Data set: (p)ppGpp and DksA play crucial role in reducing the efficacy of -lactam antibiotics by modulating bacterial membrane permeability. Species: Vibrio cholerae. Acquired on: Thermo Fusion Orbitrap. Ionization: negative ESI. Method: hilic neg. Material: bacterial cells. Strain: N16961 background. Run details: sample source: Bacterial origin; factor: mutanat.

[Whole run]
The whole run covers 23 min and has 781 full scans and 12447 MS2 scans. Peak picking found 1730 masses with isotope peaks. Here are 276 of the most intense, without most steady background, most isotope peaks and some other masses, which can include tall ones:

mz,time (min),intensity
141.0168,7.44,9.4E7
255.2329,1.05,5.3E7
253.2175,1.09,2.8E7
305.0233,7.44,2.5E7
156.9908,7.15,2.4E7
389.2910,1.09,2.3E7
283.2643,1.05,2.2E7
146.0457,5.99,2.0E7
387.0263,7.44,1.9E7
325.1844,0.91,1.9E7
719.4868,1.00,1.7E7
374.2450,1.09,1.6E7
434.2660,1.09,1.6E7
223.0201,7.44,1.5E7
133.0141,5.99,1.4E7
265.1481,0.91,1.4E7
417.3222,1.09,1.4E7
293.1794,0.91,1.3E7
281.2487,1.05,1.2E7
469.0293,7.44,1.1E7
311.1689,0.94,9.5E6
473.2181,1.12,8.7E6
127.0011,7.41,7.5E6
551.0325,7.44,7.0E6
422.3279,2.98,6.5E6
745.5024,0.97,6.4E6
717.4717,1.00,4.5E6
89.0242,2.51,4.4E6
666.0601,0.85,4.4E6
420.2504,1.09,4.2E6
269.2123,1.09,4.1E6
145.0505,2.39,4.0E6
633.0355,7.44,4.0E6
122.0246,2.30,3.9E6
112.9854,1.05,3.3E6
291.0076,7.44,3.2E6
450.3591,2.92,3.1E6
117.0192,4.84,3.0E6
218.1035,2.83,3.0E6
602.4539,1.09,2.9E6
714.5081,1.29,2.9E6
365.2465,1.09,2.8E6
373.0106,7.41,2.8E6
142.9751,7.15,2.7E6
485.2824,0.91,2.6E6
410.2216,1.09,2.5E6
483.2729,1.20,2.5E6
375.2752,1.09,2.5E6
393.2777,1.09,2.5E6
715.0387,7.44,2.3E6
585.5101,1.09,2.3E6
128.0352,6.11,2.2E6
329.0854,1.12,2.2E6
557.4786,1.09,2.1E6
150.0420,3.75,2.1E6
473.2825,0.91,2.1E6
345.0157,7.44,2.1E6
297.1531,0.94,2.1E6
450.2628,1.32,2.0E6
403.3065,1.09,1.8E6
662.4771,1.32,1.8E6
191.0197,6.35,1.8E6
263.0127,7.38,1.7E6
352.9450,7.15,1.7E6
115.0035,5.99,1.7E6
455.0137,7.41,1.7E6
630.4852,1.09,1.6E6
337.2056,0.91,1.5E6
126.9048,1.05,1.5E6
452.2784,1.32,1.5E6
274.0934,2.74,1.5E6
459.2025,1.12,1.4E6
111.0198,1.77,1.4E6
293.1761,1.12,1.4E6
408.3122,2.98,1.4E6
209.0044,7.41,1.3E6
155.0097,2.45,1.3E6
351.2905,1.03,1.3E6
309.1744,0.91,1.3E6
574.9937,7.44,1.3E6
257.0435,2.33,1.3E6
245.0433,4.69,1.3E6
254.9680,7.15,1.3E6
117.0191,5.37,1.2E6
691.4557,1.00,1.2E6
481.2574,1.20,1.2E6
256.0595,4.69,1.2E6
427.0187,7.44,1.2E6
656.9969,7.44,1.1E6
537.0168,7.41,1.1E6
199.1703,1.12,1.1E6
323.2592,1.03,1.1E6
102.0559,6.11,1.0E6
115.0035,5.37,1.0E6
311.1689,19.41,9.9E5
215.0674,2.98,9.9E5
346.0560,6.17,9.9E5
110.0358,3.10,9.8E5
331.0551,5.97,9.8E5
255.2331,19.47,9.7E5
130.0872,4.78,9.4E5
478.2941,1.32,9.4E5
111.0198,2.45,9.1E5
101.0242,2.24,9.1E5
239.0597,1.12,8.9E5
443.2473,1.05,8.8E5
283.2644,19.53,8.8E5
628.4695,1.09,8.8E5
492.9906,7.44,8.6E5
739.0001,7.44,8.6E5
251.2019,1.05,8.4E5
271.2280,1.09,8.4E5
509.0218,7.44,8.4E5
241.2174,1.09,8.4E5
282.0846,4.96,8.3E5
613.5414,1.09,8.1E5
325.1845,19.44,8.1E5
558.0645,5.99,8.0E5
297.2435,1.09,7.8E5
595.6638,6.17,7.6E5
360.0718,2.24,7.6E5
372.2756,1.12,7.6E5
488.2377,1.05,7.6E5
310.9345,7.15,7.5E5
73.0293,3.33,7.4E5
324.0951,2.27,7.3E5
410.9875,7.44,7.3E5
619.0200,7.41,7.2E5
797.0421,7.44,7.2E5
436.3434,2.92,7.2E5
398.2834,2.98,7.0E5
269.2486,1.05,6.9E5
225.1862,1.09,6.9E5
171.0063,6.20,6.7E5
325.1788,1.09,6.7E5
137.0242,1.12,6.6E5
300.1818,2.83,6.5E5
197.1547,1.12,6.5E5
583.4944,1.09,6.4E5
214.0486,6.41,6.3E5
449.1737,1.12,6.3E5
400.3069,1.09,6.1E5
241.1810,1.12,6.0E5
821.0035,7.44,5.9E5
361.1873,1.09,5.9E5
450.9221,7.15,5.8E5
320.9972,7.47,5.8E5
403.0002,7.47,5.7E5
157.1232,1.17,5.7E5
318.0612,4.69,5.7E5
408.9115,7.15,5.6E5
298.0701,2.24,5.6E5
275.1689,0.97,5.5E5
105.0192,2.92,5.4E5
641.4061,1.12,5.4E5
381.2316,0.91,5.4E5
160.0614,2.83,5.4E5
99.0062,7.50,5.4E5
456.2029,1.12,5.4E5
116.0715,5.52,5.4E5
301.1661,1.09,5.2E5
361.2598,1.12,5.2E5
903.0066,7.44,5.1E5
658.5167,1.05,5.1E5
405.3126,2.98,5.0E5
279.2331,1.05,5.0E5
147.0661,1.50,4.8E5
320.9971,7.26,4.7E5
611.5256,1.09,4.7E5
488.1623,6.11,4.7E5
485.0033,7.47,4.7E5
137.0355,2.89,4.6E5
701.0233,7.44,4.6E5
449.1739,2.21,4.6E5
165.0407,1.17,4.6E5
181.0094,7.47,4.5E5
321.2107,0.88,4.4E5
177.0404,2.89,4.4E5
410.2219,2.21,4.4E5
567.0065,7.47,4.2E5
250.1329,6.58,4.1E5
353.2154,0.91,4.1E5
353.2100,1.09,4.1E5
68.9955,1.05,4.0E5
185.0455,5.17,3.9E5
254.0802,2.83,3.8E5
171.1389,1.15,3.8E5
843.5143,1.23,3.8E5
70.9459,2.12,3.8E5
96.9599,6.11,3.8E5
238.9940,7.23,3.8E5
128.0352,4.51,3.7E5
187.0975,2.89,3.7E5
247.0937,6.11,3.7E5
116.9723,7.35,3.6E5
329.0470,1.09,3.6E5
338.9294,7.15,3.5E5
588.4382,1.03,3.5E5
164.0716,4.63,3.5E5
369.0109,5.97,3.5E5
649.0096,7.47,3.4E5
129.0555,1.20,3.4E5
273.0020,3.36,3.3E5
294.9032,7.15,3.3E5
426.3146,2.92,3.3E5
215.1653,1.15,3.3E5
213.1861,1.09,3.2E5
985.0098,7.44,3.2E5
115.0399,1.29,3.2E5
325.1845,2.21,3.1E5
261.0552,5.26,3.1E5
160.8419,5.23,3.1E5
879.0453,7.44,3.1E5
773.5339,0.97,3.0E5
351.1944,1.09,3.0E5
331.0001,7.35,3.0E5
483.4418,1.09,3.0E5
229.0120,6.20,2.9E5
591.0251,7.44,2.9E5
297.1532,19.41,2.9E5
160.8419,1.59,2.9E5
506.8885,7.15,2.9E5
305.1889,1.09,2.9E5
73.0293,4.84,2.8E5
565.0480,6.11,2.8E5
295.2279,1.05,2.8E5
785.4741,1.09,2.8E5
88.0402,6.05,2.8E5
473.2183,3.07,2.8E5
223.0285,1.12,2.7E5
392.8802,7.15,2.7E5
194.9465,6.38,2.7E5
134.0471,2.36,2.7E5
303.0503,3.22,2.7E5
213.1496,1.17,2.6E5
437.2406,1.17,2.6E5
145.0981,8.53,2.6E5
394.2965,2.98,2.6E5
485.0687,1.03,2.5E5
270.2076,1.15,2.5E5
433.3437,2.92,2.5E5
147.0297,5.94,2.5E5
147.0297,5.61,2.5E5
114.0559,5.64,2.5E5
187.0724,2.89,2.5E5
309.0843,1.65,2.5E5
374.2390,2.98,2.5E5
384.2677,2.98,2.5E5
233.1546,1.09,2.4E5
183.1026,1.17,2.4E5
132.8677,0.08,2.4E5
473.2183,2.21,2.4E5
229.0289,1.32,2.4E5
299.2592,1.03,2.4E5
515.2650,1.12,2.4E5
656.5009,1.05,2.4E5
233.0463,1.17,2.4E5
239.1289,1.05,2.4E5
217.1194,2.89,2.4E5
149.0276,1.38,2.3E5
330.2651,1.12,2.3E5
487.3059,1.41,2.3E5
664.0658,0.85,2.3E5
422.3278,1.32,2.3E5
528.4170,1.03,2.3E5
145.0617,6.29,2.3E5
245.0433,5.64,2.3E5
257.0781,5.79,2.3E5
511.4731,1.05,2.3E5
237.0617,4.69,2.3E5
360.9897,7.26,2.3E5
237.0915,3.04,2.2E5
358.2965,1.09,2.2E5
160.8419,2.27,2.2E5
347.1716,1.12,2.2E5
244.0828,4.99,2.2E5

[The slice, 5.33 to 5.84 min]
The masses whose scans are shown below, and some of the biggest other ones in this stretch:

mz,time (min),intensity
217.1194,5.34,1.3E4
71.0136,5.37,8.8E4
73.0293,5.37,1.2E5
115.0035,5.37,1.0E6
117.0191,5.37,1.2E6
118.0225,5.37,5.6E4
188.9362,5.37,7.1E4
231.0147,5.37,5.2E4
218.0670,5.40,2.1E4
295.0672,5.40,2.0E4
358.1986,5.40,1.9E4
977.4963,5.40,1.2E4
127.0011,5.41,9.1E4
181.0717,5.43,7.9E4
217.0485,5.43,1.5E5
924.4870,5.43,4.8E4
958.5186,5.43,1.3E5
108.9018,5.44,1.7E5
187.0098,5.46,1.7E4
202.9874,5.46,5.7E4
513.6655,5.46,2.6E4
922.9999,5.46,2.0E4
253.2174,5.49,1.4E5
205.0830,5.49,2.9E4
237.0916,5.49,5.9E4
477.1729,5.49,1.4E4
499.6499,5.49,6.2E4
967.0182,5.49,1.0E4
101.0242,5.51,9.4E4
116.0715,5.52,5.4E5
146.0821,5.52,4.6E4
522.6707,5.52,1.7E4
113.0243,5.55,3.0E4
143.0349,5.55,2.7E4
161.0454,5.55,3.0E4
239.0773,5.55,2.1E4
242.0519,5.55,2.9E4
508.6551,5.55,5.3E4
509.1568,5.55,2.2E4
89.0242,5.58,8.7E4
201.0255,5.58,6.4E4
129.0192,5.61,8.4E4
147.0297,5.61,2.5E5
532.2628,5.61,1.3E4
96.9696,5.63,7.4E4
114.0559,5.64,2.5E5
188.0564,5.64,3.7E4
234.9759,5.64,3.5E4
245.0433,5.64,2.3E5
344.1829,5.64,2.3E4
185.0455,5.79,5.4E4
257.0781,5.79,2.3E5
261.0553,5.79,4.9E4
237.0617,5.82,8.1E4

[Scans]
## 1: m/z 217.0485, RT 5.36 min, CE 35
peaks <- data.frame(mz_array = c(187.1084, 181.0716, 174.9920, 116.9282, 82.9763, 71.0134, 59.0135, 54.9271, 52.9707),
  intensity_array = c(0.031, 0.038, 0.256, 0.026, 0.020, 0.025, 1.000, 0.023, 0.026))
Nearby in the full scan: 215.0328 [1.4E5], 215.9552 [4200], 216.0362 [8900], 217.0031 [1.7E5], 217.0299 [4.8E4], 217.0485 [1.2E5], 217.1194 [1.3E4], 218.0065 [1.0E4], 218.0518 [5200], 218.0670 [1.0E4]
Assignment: Likely Mannitol, OCC(O)C(O)C(O)C(O)CO or a close isomer (C6H14O6, [M+Cl]-). The spectrum may be mixed.
Peak assignments:
- 59.0135 C2H3O2-

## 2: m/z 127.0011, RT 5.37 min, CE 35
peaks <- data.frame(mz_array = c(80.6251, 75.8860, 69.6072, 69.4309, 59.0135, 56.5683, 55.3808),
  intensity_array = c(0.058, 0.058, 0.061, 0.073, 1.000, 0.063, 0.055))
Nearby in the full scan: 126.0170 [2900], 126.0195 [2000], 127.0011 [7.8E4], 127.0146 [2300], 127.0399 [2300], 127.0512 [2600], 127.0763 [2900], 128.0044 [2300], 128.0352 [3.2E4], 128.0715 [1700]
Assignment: Tentatively Glyceric acid, O=C(O)C(O)CO (C3H6O4, [M+Na-2H]-). This ion alone may not settle the call.
Peak assignments:
- 59.0135 C2H3O2- (loss of CHNaO2)

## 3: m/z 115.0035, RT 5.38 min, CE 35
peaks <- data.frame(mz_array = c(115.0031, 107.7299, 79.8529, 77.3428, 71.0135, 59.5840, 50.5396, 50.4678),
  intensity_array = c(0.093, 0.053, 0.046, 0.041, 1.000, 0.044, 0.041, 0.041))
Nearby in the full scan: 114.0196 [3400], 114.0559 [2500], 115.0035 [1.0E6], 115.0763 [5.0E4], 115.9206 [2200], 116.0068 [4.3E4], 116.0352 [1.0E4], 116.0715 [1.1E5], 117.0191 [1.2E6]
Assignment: Likely formula C4H4O4 ([M-H]-, ion C4H3O4-). A better scan would help confirm this.
Possible structures for C4H4O4 [M-H]- (probability):
- 0.29 Fumaric acid, O=C(O)C=CC(=O)O
- 0.05 2-oxooxetane-3-carboxylic acid, O=C(O)C1COC1=O
- 0.03 3-hydroxy-4-oxobut-2-enoic acid, O=CC(O)=CC(=O)O
- 0.63 not listed
Peak assignments:
- 71.0135 C3H3O2- (loss of CO2)
- 115.0031 C4H3O4- precursor

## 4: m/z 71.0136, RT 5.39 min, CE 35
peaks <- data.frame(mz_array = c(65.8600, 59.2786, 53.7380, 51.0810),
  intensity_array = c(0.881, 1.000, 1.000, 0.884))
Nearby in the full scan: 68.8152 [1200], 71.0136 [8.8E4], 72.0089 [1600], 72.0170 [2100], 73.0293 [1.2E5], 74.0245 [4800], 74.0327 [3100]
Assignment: Appears at about the same time as scan 3, whose fragments include this mass, so it may be a piece broken off in the ion source. Going by this scan only: Composition C3H3O2-; not identified further. Possibly formed in the source. Some main peaks are unassigned, so the spectrum may be mixed.

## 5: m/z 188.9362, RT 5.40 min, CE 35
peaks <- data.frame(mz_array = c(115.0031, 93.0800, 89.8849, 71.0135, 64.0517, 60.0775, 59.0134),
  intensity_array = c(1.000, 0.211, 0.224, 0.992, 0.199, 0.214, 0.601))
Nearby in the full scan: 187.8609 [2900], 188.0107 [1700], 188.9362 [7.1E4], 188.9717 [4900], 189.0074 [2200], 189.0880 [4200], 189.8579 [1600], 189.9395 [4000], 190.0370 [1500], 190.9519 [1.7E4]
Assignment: No confident match or formula.

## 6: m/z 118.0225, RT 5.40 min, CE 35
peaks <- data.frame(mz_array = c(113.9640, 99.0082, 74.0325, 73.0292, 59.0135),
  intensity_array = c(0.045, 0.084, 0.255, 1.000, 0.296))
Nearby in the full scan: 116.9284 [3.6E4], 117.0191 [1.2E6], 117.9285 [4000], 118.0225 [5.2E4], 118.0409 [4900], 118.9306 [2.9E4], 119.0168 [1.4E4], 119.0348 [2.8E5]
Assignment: [M-H]- of C4H6O4, probably Succinic acid, O=C(O)CCC(=O)O. What was isolated is the M+1 isotope of that ion.

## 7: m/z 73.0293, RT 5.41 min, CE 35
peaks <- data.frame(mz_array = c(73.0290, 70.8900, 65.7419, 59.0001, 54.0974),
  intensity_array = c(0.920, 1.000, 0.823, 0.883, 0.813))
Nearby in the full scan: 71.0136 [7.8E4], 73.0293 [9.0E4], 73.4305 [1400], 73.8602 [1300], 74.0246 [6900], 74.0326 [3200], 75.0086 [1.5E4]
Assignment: Tentative composition C3H5O2-. Possibly formed in the source. Some main peaks are unassigned, so the spectrum may be mixed.

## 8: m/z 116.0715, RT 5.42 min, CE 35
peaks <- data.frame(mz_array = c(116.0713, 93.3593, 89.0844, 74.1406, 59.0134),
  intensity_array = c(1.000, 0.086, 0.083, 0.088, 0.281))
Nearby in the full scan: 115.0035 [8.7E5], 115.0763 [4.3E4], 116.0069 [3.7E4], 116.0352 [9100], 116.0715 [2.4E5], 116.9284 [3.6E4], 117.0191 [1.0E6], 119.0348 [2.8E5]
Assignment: Likely formula C5H11NO2 ([M-H]-, ion C5H10NO2-). A better scan would help confirm this.
Peak assignments:
- 59.0134 C2H3O2- (loss of C3H7N)
- 116.0713 C5H10NO2- precursor

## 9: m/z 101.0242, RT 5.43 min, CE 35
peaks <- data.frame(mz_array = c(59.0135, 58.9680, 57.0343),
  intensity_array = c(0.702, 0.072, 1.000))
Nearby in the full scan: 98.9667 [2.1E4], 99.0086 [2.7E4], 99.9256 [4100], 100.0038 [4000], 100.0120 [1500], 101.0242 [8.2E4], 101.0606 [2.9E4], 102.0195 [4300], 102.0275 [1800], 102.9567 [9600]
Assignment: Tentative composition C4H5O3-. Possibly formed in the source.
Peak assignments:
- 57.0343 C3H5O- (loss of CO2)
- 59.0135 C2H3O2- (loss of C2H2O)

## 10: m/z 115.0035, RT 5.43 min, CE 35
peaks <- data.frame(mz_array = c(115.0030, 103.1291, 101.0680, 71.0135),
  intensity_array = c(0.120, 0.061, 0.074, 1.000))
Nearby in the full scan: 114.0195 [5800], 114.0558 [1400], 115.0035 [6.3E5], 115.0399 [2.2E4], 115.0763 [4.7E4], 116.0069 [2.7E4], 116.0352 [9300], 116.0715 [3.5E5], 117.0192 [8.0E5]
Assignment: Likely formula C4H4O4 ([M-H]-, ion C4H3O4-).
Possible structures for C4H4O4 [M-H]- (probability):
- 0.28 Fumaric acid, O=C(O)C=CC(=O)O
- 0.72 not listed
Peak assignments:
- 71.0135 C3H3O2- (loss of CO2)
- 115.0030 C4H3O4- precursor

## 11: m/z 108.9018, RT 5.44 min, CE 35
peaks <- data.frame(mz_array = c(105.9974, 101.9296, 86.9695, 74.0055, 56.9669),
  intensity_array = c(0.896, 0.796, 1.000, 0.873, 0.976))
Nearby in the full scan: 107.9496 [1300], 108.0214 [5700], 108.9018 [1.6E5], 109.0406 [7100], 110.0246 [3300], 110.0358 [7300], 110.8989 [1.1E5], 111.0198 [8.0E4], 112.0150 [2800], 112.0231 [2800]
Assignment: Likely inorganic or metal-containing ion.

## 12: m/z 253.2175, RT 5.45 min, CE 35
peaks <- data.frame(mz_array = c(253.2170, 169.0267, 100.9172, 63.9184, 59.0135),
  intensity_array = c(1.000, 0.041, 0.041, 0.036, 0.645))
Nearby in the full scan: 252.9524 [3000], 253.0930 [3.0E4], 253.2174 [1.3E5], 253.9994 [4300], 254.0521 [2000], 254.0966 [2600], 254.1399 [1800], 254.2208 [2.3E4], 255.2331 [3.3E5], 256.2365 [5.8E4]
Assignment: Likely formula C16H30O2 ([M-H]-, ion C16H29O2-).
Possible structures for C16H30O2 [M-H]- (probability):
- 0.25 11Z-Tetradecenyl acetate, CCC=CCCCCCCCCCCOC(C)=O
- 0.03 12-methyltridec-11-enyl acetate, CC(=O)OCCCCCCCCCCC=C(C)C
- 0.72 not listed
Peak assignments:
- 59.0135 C2H3O2-
- 253.2170 C16H29O2- precursor

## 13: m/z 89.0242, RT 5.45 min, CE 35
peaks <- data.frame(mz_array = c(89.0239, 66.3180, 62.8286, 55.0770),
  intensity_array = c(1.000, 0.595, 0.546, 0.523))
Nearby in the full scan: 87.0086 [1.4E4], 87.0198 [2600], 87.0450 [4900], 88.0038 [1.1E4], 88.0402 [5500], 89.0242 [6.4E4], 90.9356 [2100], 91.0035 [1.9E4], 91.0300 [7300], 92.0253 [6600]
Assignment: Composition C3H5O3-; not identified further. Possibly formed in the source.

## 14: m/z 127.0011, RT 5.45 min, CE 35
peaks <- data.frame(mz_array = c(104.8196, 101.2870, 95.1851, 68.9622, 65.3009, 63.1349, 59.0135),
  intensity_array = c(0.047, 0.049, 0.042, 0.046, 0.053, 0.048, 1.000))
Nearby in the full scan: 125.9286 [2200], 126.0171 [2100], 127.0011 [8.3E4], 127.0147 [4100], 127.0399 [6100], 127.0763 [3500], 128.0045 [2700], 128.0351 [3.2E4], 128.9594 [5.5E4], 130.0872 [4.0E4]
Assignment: Tentatively Glyceric acid, O=C(O)C(O)CO (C3H6O4, [M+Na-2H]-). This ion alone may not settle the call.
Peak assignments:
- 59.0135 C2H3O2- (loss of CHNaO2)

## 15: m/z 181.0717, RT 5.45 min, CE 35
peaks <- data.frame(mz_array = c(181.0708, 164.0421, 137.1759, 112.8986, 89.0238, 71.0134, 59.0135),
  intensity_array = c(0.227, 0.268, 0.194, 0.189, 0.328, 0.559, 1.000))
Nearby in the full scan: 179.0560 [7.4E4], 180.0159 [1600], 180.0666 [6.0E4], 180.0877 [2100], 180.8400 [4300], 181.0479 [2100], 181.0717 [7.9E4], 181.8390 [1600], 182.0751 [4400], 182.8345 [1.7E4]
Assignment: Appears at about the same time as scan 1, and together they fit one molecule, C6H14O6, as [M+Cl]- there and [M-H]- here. So this ion is probably C6H13O6-.
Peak assignments:
- 59.0135 C2H3O2-
- 71.0134 C3H3O2-
- 89.0238 C3H5O3- (loss of C3H8O3)
- 181.0708 C6H13O6- precursor

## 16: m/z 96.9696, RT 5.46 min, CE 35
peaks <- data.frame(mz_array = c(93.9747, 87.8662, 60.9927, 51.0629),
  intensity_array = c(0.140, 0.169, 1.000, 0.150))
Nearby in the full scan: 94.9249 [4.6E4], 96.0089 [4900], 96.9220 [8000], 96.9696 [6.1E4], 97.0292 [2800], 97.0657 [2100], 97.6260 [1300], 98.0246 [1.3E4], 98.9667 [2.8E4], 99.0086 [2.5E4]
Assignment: Tentative composition CH2ClO3-. A better scan would help confirm this.
Possible structures (probability):
- 0.20 Carbonic acid, O=C(O)O as [M+Cl]-
- 0.09 chloromethanetriol, OC(O)(O)Cl as [M-H]-
- 0.71 not listed
Peak assignments:
- 60.9927 CHO3- (loss of HCl)

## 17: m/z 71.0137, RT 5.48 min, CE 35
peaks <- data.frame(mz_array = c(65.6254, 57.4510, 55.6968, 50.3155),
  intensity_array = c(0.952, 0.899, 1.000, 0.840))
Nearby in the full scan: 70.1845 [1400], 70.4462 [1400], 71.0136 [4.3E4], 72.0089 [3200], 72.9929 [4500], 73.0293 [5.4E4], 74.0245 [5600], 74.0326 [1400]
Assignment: Appears at about the same time as scan 3, which has this ion among its fragments, so it may be a piece formed before the scan. From this scan alone: Composition C3H3O2-; not identified further. This ion alone may not settle the call. Some main peaks are unassigned, so the spectrum may be mixed.

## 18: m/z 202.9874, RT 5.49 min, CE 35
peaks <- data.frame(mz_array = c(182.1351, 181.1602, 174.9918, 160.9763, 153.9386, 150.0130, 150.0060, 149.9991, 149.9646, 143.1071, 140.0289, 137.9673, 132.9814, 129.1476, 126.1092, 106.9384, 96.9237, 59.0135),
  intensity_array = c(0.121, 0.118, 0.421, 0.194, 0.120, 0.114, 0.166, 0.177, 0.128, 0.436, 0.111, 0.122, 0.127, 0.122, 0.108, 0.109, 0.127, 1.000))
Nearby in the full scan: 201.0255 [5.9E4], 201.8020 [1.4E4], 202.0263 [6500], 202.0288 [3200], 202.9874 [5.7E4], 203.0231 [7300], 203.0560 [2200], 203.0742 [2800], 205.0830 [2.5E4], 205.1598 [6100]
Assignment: Mass differences fit CO to 174.9918, C2H2O to 160.9763.

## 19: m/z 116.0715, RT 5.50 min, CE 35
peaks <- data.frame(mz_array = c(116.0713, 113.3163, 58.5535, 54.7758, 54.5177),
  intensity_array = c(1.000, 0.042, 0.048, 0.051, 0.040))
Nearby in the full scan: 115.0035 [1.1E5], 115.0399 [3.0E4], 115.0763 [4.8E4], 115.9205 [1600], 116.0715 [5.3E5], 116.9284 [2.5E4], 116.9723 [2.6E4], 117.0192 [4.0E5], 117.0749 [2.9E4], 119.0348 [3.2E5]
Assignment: Composition C5H10NO2-; not identified further. A better scan would help confirm this.

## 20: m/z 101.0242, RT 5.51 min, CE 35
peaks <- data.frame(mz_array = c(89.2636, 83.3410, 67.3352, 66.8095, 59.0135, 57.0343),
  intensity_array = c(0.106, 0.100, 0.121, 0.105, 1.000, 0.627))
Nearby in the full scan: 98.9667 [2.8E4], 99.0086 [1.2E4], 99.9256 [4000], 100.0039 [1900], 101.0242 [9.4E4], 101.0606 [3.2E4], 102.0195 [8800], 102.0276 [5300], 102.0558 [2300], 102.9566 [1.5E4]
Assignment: Composition C4H5O3-; not identified further. Possibly formed in the source.
Peak assignments:
- 57.0343 C3H5O- (loss of CO2)
- 59.0135 C2H3O2- (loss of C2H2O)

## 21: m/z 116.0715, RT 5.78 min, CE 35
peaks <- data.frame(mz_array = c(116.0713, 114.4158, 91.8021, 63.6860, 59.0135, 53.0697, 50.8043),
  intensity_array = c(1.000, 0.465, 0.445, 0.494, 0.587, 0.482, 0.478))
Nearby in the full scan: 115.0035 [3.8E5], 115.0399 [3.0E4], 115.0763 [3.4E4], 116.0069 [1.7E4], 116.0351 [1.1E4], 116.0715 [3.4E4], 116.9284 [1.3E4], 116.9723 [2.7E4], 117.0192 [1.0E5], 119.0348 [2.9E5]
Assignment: Composition C5H10NO2-; not identified further. A better scan would help confirm this. Some main peaks are unassigned, so the spectrum may be mixed.

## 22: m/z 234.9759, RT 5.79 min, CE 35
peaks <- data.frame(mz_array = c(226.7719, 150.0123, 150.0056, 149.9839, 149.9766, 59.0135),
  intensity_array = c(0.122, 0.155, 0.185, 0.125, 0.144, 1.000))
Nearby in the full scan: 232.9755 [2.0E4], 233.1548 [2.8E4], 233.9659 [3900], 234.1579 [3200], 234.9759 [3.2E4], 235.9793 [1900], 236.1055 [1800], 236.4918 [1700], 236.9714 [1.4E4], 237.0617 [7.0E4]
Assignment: Tentative formulas, best first: C6H4ClN2O6- 0.22.

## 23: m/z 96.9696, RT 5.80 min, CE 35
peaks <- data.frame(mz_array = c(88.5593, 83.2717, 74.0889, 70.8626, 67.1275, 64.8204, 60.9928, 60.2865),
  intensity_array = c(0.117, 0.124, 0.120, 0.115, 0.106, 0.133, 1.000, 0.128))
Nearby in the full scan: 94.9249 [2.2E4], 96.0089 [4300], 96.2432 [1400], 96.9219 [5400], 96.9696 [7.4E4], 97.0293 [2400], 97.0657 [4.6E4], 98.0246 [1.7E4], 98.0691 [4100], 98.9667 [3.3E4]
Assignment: Tentative composition CH2ClO3-. A better scan would help confirm this.
Possible structures (probability):
- 0.20 Carbonic acid, O=C(O)O as [M+Cl]-
- 0.09 chloromethanetriol, OC(O)(O)Cl as [M-H]-
- 0.71 not listed
Peak assignments:
- 60.9928 CHO3- (loss of HCl)

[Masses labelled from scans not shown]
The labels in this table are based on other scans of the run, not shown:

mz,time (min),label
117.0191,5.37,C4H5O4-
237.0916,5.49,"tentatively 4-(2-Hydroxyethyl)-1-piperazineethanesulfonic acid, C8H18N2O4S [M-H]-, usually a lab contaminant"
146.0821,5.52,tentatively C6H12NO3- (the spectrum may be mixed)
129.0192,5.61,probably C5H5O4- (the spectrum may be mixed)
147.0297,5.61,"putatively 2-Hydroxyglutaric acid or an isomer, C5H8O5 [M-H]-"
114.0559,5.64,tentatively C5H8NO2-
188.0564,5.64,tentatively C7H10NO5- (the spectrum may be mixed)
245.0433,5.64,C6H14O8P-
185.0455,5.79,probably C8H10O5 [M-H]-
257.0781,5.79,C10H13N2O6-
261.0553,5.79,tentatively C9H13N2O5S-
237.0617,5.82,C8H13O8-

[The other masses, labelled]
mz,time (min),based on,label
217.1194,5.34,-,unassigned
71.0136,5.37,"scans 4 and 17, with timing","C3H3O2-, probably an in-source fragment of the molecule that gives 115.0035 (C4H4O4)"
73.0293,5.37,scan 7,tentatively C3H5O2- (the spectrum may be mixed)
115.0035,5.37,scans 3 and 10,probably C4H4O4 [M-H]-
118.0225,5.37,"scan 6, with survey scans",probably an isotope peak of 117.0191
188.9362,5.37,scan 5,unassigned
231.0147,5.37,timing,probably [2M-H]- of the molecule that gives 115.0035 (C4H4O4)
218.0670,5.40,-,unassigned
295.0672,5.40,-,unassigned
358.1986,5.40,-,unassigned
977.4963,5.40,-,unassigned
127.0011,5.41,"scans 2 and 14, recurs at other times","tentatively Glyceric acid, C3H6O4 [M+Na-2H]- (perhaps background, or a peak's tail)"
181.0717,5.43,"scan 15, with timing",probably [M-H]- of the molecule that gives 217.0485 (likely Mannitol or an isomer)
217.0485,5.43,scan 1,"likely Mannitol or an isomer, C6H14O6 [M+Cl]- (the spectrum may be mixed)"
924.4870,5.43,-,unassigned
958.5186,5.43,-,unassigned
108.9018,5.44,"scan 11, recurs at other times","probably an inorganic or metal-containing ion (perhaps background, or a peak's tail)"
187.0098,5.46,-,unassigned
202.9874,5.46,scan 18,unassigned
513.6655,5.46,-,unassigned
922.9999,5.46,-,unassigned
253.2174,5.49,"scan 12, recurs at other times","probably C16H30O2 [M-H]- (perhaps background, or a peak's tail)"
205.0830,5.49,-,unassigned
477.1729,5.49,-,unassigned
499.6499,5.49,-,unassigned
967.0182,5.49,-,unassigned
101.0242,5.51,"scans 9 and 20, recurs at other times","tentatively C4H5O3- (perhaps background, or a peak's tail)"
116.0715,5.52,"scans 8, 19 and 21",probably C5H11NO2 [M-H]-
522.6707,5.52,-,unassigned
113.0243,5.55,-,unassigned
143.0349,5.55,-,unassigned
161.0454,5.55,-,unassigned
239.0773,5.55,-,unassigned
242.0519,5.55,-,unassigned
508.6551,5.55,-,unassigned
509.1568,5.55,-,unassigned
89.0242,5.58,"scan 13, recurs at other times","probably C3H5O3- (perhaps background, or a peak's tail)"
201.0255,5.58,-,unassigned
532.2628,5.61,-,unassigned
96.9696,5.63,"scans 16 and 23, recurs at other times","tentatively CH2ClO3- (perhaps background, or a peak's tail)"
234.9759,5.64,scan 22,unassigned
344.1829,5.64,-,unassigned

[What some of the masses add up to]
- At 5.37 min, 3 masses probably come from one molecule, C4H4O4: 115.0035 [M-H]-, 231.0147 [2M-H]- and 71.0136 fragment.
- At 5.43 min, 2 masses probably come from one molecule, likely Mannitol or an isomer (C6H14O6): 217.0485 [M+Cl]- and 181.0717 [M-H]-.